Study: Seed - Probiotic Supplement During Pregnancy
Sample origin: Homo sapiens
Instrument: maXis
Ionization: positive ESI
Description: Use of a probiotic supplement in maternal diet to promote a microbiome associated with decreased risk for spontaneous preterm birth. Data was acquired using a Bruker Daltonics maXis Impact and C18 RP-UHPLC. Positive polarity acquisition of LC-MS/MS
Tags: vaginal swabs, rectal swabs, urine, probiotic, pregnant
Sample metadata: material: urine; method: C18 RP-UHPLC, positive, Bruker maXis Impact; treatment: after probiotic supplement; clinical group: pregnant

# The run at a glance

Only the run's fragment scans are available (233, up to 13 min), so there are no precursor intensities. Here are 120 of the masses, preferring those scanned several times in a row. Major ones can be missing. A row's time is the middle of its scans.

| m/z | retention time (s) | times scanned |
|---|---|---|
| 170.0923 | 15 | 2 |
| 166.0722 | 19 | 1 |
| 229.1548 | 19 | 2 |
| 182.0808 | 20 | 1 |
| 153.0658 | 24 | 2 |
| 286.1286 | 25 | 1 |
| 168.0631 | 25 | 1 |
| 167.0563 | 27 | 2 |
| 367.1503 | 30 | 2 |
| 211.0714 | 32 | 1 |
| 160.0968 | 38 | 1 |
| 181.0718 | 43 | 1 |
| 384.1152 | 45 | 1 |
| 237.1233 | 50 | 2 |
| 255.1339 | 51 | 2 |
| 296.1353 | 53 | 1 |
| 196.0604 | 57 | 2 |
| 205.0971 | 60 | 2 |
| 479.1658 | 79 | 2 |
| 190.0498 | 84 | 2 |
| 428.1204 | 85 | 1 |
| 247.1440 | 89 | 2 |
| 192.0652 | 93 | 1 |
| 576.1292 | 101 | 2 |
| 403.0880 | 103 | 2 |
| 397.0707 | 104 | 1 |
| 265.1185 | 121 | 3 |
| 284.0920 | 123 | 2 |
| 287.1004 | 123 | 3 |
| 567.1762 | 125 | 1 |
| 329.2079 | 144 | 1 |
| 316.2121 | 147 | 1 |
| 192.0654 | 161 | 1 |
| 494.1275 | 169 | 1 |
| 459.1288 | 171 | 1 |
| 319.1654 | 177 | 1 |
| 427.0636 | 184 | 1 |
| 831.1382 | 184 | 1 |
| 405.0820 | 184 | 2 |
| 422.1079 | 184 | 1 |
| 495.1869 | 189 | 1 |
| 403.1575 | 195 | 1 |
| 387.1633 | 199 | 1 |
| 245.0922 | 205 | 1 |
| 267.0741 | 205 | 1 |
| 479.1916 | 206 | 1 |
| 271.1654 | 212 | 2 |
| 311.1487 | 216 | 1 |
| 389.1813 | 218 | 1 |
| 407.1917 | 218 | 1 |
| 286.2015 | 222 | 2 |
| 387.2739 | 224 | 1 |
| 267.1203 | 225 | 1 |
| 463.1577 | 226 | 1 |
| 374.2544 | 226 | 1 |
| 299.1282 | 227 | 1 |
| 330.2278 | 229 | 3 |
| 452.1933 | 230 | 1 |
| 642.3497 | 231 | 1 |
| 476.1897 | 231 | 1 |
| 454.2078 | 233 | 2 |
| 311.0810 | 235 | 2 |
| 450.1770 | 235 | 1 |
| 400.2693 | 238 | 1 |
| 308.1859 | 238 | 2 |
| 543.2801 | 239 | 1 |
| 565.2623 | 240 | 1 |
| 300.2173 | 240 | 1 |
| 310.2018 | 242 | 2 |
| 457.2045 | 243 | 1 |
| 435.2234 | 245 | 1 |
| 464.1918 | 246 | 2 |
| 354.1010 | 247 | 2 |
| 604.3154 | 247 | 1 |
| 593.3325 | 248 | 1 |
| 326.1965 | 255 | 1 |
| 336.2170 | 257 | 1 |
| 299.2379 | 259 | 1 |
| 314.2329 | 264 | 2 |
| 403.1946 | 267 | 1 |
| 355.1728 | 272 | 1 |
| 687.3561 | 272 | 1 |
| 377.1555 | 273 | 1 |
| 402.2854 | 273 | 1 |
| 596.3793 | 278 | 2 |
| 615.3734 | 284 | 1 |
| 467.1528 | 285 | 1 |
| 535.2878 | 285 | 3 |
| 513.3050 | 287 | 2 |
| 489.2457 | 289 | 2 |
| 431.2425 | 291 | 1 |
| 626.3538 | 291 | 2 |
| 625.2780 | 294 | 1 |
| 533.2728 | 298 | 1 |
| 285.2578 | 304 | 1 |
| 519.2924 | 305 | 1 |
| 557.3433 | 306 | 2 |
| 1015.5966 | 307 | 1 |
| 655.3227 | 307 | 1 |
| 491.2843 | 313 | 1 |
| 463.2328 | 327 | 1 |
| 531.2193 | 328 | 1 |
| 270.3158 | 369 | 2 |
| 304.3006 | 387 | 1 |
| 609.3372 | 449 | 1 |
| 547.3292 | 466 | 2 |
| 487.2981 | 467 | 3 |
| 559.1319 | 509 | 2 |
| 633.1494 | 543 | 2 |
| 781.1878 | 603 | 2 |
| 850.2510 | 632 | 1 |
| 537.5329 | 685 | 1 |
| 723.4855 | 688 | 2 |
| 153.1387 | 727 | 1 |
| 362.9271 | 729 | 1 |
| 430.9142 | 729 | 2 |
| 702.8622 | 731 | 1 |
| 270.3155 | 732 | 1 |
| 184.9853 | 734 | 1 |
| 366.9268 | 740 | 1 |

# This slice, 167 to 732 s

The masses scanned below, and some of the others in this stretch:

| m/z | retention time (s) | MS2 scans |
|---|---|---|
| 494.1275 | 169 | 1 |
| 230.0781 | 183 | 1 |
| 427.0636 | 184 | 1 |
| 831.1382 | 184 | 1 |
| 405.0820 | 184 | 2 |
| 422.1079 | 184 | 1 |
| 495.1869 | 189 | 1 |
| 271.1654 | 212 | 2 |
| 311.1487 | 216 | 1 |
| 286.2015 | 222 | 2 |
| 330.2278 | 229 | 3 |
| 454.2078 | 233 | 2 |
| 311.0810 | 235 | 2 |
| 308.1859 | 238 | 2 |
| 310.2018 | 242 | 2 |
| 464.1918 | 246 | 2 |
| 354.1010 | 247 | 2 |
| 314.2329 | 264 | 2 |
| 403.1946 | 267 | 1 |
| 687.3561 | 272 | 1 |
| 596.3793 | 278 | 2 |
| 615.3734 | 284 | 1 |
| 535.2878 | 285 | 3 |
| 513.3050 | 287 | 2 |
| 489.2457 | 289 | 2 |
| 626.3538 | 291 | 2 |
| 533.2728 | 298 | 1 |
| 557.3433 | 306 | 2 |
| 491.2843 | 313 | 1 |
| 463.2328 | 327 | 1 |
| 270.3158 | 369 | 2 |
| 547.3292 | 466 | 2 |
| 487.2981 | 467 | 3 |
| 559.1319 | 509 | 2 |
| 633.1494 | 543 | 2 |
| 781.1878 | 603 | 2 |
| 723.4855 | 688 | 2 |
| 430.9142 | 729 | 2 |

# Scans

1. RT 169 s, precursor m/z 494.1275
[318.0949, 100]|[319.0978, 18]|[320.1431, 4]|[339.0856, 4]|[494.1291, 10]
Ion C20H25NNaO12+, likely [M+Na]+ of C20H25NO12; structure open. Confidence 0.82. Likely class: Organooxygen compounds. This ion alone may not settle the call.
Peak assignments: 318.0949 = C14H17NNaO6+ (C6H8O6 lost); 494.1291 = C20H25NNaO12+ precursor

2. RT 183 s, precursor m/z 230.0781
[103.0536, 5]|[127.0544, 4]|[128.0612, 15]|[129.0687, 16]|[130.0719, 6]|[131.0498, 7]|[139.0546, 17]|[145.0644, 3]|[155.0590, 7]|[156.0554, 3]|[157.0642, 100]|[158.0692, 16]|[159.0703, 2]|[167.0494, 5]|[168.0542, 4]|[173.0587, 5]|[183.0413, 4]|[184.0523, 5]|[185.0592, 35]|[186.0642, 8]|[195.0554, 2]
Best ion formula, uncertain: C11H13NNaO3+. This ion alone may not settle the call. Confidence 0.61.
Peak assignments: 103.0536 = C8H7+ (C3H6NNaO3 lost); 127.0544 = C10H7+; 128.0612 = C10H8+•; 131.0498 = C9H7O+ (C2H6NNaO2 lost); 139.0546 = C11H7+; 157.0642 = C11H9O+; 173.0587 = C11H9O2+; 183.0413 = C10H8NaO2+ (CH5NO lost)

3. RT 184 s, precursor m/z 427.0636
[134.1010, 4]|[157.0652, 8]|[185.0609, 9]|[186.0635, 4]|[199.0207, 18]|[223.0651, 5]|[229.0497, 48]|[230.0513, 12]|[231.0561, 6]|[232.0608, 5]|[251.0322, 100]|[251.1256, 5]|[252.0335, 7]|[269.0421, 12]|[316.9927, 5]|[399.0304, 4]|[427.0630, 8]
Ion C19H16NaO10+, likely [M+Na]+ of C19H16O10; structure open. Confidence 0.96.
Peak assignments: 157.0652 = C11H9O+; 199.0207 = C6H8NaO6+; 229.0497 = C13H9O4+ (C6H7NaO6 lost); 251.0322 = C13H8NaO4+ (C6H8O6 lost); 269.0421 = C13H10NaO5+ (C6H6O5 lost); 399.0304 = C17H12NaO10+ (C2H4 lost); 427.0630 = C19H16NaO10+ precursor
Chance of each structure for C19H16O10 [M+Na]+: urolithin A 8-O-glucuronide, O=C(O)C1OC(Oc2ccc3c(c2)c(=O)oc2cc(O)ccc23)C(O)C(O)C1O: 7%; O=C(O)C1OC(Oc2ccc3c(c2)oc(=O)c2cc(O)ccc23)C(O)C(O)C1O: 6%; O=C(O)C1OC(Oc2ccc3c(c2)oc(=O)c2ccc(O)cc23)C(O)C(O)C1O: 3%; O=C(O)C1OC(Oc2ccc3c(=O)oc4cc(O)ccc4c3c2)C(O)C(O)C1O: 3%; something else: 81%

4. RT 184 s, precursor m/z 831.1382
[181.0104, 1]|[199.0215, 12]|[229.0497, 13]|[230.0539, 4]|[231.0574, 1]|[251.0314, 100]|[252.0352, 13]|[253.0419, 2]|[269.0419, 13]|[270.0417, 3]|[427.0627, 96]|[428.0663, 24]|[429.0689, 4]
Elutes with scan 3, and together they fit one molecule, C19H16O10, as [M+Na]+ there and [2M+Na]+ here. [2M+Na]+ of C19H16O10; a weak lead is O=C(O)C1OC(Oc2ccc3c(=O)oc4cc(O)ccc4c3c2)C(O)C(O)C1O or something close to it. This ion alone may not settle the call. Confidence 0.51.
Peak assignments: 199.0215 = C6H8NaO6+; 229.0497 = C13H9O4+; 251.0314 = C13H8NaO4+; 269.0419 = C13H10NaO5+; 427.0627 = C19H16NaO10+

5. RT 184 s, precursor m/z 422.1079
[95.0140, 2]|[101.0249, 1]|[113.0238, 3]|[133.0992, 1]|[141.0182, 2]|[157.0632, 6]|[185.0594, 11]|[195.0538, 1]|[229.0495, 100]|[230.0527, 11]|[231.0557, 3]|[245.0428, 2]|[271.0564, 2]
Elutes with scan 4, and the two masses fit one molecule, C19H16O10, as [2M+Na]+ there and [M+NH4]+ here. That would make the ion C19H20NO10+.
Peak assignments: 185.0594 = C12H9O2+; 229.0495 = C13H9O4+ (C6H11NO6 lost)
Chance of each structure for C19H16O10 [M+NH4]+: urolithin A 8-O-glucuronide, O=C(O)C1OC(Oc2ccc3c(c2)c(=O)oc2cc(O)ccc23)C(O)C(O)C1O: 10%; O=C(O)C1OC(Oc2ccc3c(c2)oc(=O)c2cc(O)ccc23)C(O)C(O)C1O: 4%; O=C(O)C1OC(Oc2ccc3c(c2)oc(=O)c2ccc(O)cc23)C(O)C(O)C1O: 4%; something else: 82%

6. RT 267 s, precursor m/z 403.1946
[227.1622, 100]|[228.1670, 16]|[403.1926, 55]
Ion C17H32NaO9+, likely [M+Na]+ of C17H32O9; structure open. Confidence 0.95.
Peak assignments: 227.1622 = C11H24NaO3+ (C6H8O6 lost); 403.1926 = C17H32NaO9+ precursor

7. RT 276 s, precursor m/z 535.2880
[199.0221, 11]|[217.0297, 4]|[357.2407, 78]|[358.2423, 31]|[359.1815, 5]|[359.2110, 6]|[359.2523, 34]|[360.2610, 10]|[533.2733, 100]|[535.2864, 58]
The ion is C27H44NaO9+. A better scan would help confirm this.

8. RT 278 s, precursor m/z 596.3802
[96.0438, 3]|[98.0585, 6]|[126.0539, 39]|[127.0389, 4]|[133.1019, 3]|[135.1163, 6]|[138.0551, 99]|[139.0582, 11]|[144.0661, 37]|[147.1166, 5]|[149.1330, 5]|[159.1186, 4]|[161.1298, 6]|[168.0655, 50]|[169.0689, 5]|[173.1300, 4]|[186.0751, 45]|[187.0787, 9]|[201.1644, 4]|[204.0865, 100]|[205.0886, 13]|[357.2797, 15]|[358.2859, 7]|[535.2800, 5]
[M+H]+ of C32H53NO9; a weak lead is CC(=O)NC1C(OC2CC3C4CCC(C(C)CCC(=O)O)C4(C)CCC3C3(C)CCC(O)CC23)OC(CO)C(O)C1O or something close to it. Confidence 0.52. Likely class: Steroids and steroid derivatives.
Peak assignments: 126.0539 = C6H8NO2+; 127.0389 = C6H7O3+; 135.1163 = C10H15+; 138.0551 = C7H8NO2+; 144.0661 = C6H10NO3+; 147.1166 = C11H15+; 149.1330 = C11H17+; 168.0655 = C8H10NO3+; 186.0751 = C8H12NO4+; 204.0865 = C8H14NO5+; 357.2797 = C24H37O2+
Chance of each structure for C32H53NO9 [M+H]+: CC(=O)NC1C(OC2CC3C4CCC(C(C)CCC(=O)O)C4(C)CCC3C3(C)CCC(O)CC23)OC(CO)C(O)C1O: 11%; CC(=O)NC1C(OC2CCC3(C)C(C2)CC(O)C2C3CCC3(C)C(C(C)CCC(=O)O)CCC23)OC(CO)C(O)C1O: 8%; CC(=O)NC1C(OC2CC3CC(O)CCC3(C)C3CCC4(C)C(C(C)CCC(=O)O)CCC4C23)OC(CO)C(O)C1O: 5%; CC(=O)NC1C(OC2CCC3(C)C(CCC4C3CC(O)C3(C)C(C(C)CCC(=O)O)CCC43)C2)OC(CO)C(O)C1O: 5%; CC(=O)NC1C(OC2CCC3(C)C(C2)C(O)CC2C4CCC(C(C)CCC(=O)O)C4(C)CCC23)OC(CO)C(O)C1O: 4%; something else: 67%

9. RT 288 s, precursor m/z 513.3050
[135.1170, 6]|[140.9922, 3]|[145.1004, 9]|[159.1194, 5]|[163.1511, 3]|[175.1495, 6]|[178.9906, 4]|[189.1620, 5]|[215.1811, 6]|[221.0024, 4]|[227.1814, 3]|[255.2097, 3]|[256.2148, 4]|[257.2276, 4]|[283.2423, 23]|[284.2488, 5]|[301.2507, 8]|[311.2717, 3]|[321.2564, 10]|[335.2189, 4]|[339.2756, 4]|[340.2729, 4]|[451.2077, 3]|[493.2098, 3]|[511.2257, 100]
The ion is C27H45O9+. A better scan would help confirm this. Some main peaks are unassigned, so the spectrum may be mixed.

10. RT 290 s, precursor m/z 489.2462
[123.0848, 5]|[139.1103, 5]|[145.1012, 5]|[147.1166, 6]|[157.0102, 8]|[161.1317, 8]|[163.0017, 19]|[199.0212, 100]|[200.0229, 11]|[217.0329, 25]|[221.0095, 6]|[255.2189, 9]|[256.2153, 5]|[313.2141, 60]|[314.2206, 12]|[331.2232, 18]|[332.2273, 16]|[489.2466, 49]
Likely Androsterone glucuronide, CC12CCC3C(CCC4CC(OC5OC(C(=O)O)C(O)C(O)C5O)CCC43C)C1CCC2=O or a close isomer (C25H38O8, [M+Na]+). Confidence 0.87. Likely class: Steroids and steroid derivatives.
Peak assignments: 145.1012 = C11H13+; 147.1166 = C11H15+; 157.0102 = C4H6NaO5+; 161.1317 = C12H17+; 199.0212 = C6H8NaO6+; 313.2141 = C19H30NaO2+ (C6H8O6 lost); 314.2206 = C19H31NaO2+•; 331.2232 = C19H32NaO3+ (C6H6O5 lost); 489.2466 = C25H38NaO8+ precursor

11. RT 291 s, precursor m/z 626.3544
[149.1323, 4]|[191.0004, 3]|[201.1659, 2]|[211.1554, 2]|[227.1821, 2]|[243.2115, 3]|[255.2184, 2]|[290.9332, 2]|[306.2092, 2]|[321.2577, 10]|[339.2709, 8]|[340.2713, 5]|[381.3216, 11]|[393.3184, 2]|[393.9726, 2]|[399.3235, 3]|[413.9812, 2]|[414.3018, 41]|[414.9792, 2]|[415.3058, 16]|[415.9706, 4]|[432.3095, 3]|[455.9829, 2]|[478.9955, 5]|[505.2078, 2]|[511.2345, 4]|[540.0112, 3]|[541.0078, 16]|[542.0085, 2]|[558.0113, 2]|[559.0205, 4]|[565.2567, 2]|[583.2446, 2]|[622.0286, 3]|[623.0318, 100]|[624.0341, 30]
Ion C32H52NO11+, likely [M+H]+ of C32H51NO11; structure open. Some main peaks are unassigned, so the spectrum may be mixed.

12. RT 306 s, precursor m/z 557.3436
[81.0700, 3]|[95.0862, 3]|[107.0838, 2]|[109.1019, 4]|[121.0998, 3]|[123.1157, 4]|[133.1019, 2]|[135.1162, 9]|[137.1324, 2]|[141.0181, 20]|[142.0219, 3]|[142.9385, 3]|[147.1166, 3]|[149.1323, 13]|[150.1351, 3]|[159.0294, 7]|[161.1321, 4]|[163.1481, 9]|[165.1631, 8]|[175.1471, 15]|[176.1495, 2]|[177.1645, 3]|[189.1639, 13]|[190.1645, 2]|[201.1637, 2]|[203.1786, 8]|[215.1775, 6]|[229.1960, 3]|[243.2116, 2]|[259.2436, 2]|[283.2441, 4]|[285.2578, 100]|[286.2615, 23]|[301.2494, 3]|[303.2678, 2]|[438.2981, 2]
Ion C28H49N2O9+, likely [M+NH4]+ of C28H45NO9; structure open. Confidence 0.76. Likely class: Steroids and steroid derivatives.
Peak assignments: 109.1019 = C8H13+; 123.1157 = C9H15+; 135.1162 = C10H15+; 141.0181 = C6H5O4+; 149.1323 = C11H17+; 159.0294 = C6H7O5+; 163.1481 = C12H19+; 165.1631 = C12H21+; 175.1471 = C13H19+; 189.1639 = C14H21+; 203.1786 = C15H23+; 285.2578 = C21H33+
Chance of each structure for C28H45NO9 [M+NH4]+: CC(OC1OC(C(=O)O)C(O)C(O)C1O)C1CCC2C3CCC4CC(OC(N)=O)CCC4(C)C3CCC12C (in silico): 7%; CC(OC(N)=O)C1CCC2C3CCC4CC(OC5OC(C(=O)O)C(O)C(O)C5O)CCC4(C)C3CCC12C (in silico): 3%; something else: 90%

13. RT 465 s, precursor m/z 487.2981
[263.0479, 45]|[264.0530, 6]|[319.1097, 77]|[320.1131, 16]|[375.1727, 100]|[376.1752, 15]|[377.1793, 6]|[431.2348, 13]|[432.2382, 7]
[M+H]+ of C29H43O4P; best candidate, uncertain: CC(C)(C)c1cc2c(c(C(C)(C)C)c1)OP(=O)(O)Oc1c(cc(C(C)(C)C)cc1C(C)(C)C)C2. Confidence 0.58. Likely class: Organic phosphoric acids and derivatives.
Peak assignments: 319.1097 = C17H20O4P+ (C12H24 lost); 375.1727 = C21H28O4P+ (C8H16 lost); 431.2348 = C25H36O4P+ (C4H8 lost)
Chance of each structure for C29H43O4P [M+H]+: CC(C)(C)c1cc2c(c(C(C)(C)C)c1)OP(=O)(O)Oc1c(cc(C(C)(C)C)cc1C(C)(C)C)C2: 58%; something else: 42%

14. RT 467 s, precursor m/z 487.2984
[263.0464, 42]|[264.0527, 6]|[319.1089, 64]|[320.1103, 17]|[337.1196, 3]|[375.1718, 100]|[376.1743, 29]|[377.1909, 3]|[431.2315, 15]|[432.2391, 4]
[M+H]+ of C29H43O4P; best candidate, uncertain: CC(C)(C)c1cc2c(c(C(C)(C)C)c1)OP(=O)(O)Oc1c(cc(C(C)(C)C)cc1C(C)(C)C)C2. Confidence 0.53. Likely class: Organic phosphoric acids and derivatives.
Peak assignments: 263.0464 = C13H12O4P+; 319.1089 = C17H20O4P+ (C12H24 lost); 375.1718 = C21H28O4P+ (C8H16 lost)
Chance of each structure for C29H43O4P [M+H]+: CC(C)(C)c1cc2c(c(C(C)(C)C)c1)OP(=O)(O)Oc1c(cc(C(C)(C)C)cc1C(C)(C)C)C2: 53%; CC(C)(C)c1ccc2c(C(C)(C)C)c1Cc1c(C(C)(C)C)ccc(c1C(C)(C)C)OP(=O)(O)O2: 4%; COP1(=O)Oc2c(cc(C(C)(C)C)cc2C(C)(C)C)-c2cc(C(C)(C)C)cc(C(C)(C)C)c2O1: 4%; CC(C)(C)c1cc2c(c(C(C)(C)C)c1)Cc1c(cc(C(C)(C)C)cc1C(C)(C)C)OP(=O)(O)O2: 4%; something else: 35%

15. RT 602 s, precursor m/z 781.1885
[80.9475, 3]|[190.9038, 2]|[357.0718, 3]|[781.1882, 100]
Reads as siloxane background ion. A better scan would help confirm this. Confidence 0.93.

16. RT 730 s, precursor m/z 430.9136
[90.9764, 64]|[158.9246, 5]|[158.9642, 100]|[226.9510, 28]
Reads as salt cluster ion. Confidence 0.84.

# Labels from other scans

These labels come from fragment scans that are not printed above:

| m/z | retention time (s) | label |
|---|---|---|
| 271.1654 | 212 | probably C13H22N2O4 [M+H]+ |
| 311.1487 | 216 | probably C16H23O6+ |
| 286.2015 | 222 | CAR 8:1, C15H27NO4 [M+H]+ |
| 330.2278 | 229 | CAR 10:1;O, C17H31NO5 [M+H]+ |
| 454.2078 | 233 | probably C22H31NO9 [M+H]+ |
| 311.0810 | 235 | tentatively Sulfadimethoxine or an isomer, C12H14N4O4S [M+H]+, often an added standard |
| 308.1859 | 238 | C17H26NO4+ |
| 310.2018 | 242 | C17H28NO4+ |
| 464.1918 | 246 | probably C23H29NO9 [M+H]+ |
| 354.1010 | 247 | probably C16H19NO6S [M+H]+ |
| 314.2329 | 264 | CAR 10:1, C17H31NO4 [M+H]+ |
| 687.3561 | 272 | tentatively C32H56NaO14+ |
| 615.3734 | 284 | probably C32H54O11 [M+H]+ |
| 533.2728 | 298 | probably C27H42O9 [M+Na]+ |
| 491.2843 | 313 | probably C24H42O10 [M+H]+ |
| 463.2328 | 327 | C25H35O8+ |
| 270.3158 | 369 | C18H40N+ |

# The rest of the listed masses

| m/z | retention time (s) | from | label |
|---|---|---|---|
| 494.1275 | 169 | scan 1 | probably C20H25NO12 [M+Na]+ |
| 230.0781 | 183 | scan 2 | tentatively C11H13NNaO3+ |
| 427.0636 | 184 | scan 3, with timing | probably [M+Na]+ of the molecule that gives 831.1382 (C19H16O10) |
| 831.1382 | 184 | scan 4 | tentatively O=C(O)C1OC(Oc2ccc3c(=O)oc4cc(O)ccc4c3c2)C(O)C(O)C1O or an isomer, C19H16O10 [2M+Na]+ |
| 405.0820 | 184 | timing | probably [M+H]+ of the molecule that gives 831.1382 (C19H16O10) |
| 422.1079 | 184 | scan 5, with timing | probably [M+NH4]+ of the molecule that gives 831.1382 (C19H16O10) |
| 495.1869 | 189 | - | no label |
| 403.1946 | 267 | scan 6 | probably C17H32O9 [M+Na]+ |
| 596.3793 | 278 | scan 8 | tentatively CC(=O)NC1C(OC2CC3C4CCC(C(C)CCC(=O)O)C4(C)CCC3C3(C)CCC(O)CC23)OC(CO)C(O)C1O or an isomer, C32H53NO9 [M+H]+ |
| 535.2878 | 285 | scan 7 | probably C27H44NaO9+ |
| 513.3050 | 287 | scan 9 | probably C27H45O9+ (the spectrum may be mixed) |
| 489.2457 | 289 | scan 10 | likely Androsterone glucuronide or an isomer, C25H38O8 [M+Na]+ |
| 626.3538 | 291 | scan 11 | probably C32H51NO11 [M+H]+ (the spectrum may be mixed) |
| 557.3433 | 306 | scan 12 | probably C28H45NO9 [M+NH4]+ |
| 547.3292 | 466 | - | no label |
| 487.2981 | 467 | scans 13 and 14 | tentatively CC(C)(C)c1cc2c(c(C(C)(C)C)c1)OP(=O)(O)Oc1c(cc(C(C)(C)C)cc1C(C)(C)C)C2, C29H43O4P [M+H]+, usually a lab contaminant |
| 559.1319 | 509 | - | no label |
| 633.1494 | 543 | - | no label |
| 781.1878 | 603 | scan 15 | probably a siloxane background ion |
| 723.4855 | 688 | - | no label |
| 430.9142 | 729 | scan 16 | probably a salt cluster ion |

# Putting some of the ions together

- At 184 s, 4 masses probably come from one molecule, tentatively O=C(O)C1OC(Oc2ccc3c(=O)oc4cc(O)ccc4c3c2)C(O)C(O)C1O or an isomer (C19H16O10): 831.1382 [2M+Na]+, 405.0820 [M+H]+, 427.0636 [M+Na]+ and 422.1079 [M+NH4]+.